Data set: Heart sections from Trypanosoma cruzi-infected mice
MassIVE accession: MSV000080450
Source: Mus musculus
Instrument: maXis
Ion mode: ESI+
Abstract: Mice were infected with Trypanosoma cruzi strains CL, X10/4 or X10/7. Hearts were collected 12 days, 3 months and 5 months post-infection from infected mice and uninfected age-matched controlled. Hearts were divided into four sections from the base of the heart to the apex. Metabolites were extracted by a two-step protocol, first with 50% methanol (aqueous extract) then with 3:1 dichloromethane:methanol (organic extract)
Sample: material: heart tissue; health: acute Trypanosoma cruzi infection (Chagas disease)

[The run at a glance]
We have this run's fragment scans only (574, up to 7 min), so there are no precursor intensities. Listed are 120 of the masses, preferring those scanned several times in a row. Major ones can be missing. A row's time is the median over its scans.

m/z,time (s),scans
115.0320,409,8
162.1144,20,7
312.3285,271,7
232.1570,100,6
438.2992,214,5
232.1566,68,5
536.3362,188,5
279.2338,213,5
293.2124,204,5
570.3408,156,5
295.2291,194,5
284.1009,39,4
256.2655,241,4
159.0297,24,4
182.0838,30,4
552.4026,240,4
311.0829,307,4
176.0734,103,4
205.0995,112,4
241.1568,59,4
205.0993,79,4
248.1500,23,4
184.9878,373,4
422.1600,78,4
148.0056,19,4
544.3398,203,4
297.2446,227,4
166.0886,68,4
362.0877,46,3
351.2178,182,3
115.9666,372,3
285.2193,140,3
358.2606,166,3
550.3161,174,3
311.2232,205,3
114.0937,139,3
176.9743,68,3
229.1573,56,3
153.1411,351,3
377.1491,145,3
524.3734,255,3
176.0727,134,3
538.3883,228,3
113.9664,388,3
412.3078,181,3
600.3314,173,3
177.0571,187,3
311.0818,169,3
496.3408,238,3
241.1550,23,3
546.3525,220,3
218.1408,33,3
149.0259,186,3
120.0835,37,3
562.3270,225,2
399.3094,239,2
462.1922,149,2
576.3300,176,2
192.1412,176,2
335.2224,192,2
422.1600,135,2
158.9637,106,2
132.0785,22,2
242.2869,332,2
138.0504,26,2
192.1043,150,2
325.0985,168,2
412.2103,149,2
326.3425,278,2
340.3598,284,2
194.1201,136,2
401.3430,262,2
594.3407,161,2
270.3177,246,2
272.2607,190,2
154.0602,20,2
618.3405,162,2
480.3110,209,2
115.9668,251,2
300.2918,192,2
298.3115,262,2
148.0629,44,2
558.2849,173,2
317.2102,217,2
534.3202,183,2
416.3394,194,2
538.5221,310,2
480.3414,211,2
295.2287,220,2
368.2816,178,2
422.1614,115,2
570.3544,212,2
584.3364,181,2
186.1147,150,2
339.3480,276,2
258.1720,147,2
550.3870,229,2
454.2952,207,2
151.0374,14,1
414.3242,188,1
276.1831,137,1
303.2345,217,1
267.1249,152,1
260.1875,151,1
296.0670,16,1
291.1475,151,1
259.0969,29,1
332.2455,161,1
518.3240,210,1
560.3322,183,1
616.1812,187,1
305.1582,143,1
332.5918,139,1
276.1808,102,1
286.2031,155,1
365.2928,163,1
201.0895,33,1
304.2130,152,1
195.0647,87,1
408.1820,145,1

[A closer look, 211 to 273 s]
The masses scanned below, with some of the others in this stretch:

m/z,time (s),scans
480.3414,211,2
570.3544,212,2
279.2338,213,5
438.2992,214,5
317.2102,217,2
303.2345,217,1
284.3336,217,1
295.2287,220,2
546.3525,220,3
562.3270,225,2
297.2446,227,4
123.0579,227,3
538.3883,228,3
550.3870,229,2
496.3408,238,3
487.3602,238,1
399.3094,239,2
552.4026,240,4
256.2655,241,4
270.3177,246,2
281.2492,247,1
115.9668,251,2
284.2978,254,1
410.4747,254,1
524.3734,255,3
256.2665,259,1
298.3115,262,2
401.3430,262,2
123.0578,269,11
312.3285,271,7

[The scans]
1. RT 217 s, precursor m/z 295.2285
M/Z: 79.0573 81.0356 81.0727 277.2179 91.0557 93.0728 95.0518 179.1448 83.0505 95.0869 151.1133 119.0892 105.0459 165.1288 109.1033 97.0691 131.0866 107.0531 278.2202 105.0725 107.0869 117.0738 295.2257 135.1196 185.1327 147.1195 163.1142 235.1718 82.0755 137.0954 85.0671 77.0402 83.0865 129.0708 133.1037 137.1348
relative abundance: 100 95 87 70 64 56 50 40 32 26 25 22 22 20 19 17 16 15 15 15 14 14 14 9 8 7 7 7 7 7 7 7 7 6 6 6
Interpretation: Composition C18H31O3+; not identified further. A better scan would help confirm this. Some main peaks are unassigned, so the spectrum may be mixed.

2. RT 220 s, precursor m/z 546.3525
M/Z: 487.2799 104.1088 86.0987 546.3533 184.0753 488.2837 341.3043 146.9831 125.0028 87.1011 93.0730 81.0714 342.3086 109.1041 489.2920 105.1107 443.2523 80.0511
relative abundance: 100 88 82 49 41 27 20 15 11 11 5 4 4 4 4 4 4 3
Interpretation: A weak lead: LPC 18:0, C26H54NO7P, [M+Na]+.

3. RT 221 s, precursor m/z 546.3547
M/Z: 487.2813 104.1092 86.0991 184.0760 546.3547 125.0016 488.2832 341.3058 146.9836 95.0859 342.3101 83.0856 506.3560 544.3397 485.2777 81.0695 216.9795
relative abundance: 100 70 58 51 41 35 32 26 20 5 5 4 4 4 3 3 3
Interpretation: A weak lead: LPC 18:0, C26H54NO7P, [M+Na]+.
Annotated peaks: 546.3547 = C26H54NNaO7P+ (precursor); 487.2813 = C23H45NaO7P+ (C3H9N lost); 341.3058 = C21H41O3+; 184.0760 = C12H10NO+; 146.9836 = C4H4O4P+; 95.0859 = C7H11+; 83.0856 = C6H11+

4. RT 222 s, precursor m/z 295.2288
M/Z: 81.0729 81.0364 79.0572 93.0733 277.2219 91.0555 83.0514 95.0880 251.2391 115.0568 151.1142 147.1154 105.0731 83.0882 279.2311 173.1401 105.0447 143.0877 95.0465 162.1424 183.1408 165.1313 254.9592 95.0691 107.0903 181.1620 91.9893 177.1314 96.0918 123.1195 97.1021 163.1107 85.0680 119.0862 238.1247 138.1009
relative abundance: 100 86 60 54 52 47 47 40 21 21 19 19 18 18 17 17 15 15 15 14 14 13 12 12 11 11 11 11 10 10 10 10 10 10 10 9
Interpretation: Composition C18H31O3+; not identified further. A better scan would help confirm this. Some main peaks are unassigned, so the spectrum may be mixed.

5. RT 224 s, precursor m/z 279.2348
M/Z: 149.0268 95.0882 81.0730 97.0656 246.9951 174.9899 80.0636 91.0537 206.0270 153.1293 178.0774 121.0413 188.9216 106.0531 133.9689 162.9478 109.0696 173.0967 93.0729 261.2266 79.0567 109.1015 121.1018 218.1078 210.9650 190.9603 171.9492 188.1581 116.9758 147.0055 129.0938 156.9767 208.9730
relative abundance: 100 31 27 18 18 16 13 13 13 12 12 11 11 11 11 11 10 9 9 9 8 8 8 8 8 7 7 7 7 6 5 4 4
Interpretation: Composition C18H31O2+; not identified further. A better scan would help confirm this. Some main peaks are unassigned, so the spectrum may be mixed.

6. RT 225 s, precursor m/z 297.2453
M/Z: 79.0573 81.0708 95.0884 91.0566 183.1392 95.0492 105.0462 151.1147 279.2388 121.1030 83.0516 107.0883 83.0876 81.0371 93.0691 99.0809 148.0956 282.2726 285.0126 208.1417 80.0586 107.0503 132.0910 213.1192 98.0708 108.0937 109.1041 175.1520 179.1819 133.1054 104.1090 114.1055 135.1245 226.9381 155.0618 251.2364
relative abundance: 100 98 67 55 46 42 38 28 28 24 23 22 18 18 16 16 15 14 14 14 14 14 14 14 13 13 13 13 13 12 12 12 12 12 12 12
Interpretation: Composition C18H33O3+; not identified further. A better scan would help confirm this. Some main peaks are unassigned, so the spectrum may be mixed.

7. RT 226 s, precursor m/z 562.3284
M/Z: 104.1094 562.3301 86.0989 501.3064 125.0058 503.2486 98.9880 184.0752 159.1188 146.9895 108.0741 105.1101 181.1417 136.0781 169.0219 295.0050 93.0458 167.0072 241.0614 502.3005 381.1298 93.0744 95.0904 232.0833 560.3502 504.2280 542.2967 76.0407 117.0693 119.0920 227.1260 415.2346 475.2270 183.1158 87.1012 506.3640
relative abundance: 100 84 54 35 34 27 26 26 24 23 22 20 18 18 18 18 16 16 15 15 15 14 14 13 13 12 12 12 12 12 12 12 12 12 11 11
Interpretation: Tentative composition C26H54KNO7P+.

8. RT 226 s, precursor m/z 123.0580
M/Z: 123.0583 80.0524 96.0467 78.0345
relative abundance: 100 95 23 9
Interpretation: Tentative composition C4H12O2P+. May be an in-source fragment. Some main peaks are unassigned, so the spectrum may be mixed.

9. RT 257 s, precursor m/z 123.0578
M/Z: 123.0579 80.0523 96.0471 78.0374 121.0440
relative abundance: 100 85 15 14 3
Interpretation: Precursor loses HCN to 96.0471, HNCO to 80.0523, CH3NO to 78.0374.

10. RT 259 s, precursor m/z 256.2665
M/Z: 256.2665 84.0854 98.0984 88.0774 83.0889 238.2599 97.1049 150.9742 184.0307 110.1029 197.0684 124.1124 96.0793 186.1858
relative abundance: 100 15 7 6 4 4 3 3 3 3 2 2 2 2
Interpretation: Composition C16H34NO+; not identified further. A better scan would help confirm this.

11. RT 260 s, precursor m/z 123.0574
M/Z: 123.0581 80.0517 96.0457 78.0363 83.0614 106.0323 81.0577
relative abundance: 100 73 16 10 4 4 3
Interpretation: Precursor loses HCN to 96.0457, HNCO to 80.0517, CH3NO to 78.0363. Low-mass fragments fit 96.0457 C5H6NO+, 83.0614 C4H7N2+.

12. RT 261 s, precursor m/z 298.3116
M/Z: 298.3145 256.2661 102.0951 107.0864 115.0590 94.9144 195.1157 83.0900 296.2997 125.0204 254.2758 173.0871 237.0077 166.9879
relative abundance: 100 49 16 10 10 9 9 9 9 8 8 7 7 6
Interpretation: Precursor loses C3H6 to 256.2661.

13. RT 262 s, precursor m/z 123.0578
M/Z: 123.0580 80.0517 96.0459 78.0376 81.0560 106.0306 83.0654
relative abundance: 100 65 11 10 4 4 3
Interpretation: Precursor loses HCN to 96.0459, HNCO to 80.0517. Low-mass fragments fit 96.0459 C5H6NO+.

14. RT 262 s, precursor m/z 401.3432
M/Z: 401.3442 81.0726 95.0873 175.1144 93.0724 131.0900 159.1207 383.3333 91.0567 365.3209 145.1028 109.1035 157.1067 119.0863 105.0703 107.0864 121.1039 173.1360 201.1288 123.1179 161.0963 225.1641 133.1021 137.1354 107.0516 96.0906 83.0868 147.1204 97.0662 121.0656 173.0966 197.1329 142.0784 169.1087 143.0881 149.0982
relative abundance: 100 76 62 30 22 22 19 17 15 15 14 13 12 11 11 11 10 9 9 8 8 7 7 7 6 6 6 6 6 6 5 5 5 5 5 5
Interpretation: Composition C27H45O2+; not identified further. A better scan would help confirm this. Some main peaks are unassigned, so the spectrum may be mixed.

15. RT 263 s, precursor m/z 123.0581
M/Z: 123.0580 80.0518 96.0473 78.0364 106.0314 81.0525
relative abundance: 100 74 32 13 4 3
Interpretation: Precursor loses HCN to 96.0473, HNCO to 80.0518, CH3NO to 78.0364.

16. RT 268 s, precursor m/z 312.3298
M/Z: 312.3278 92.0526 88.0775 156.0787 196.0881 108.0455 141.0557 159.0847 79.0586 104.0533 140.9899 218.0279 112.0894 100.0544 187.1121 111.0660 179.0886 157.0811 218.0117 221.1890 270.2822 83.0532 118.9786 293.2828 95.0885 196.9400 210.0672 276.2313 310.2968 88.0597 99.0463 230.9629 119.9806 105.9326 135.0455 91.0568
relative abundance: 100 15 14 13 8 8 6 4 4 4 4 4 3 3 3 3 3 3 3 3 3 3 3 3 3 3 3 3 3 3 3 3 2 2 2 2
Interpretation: Tentative composition C20H42NO+. A better scan would help confirm this.

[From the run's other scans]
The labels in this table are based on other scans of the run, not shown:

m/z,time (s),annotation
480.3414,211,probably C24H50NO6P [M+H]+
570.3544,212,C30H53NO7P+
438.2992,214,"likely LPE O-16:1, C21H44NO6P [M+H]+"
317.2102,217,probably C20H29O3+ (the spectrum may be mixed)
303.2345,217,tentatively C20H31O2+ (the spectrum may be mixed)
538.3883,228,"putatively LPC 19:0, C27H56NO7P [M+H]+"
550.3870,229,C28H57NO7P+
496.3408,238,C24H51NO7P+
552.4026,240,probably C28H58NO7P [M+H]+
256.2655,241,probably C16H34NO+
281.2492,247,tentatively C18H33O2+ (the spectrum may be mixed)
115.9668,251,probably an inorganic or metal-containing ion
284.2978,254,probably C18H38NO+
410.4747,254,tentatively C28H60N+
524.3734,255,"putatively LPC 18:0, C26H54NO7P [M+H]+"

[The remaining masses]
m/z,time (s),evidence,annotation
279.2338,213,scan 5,probably C18H31O2+ (the spectrum may be mixed)
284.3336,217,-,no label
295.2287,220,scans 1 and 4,probably C18H31O3+ (the spectrum may be mixed)
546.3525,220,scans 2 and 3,"tentatively LPC 18:0, C26H54NO7P [M+Na]+"
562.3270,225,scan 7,tentatively C26H54KNO7P+
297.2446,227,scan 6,probably C18H33O3+ (the spectrum may be mixed)
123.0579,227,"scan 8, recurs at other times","tentatively C4H12O2P+ (the spectrum may be mixed) (perhaps background, or a peak's tail)"
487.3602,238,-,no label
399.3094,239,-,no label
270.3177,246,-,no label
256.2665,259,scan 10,probably C16H34NO+
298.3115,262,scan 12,no label
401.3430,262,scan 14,probably C27H45O2+ (the spectrum may be mixed)
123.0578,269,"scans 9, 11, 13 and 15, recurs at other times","no label (perhaps background, or a peak's tail)"
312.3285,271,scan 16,tentatively C20H42NO+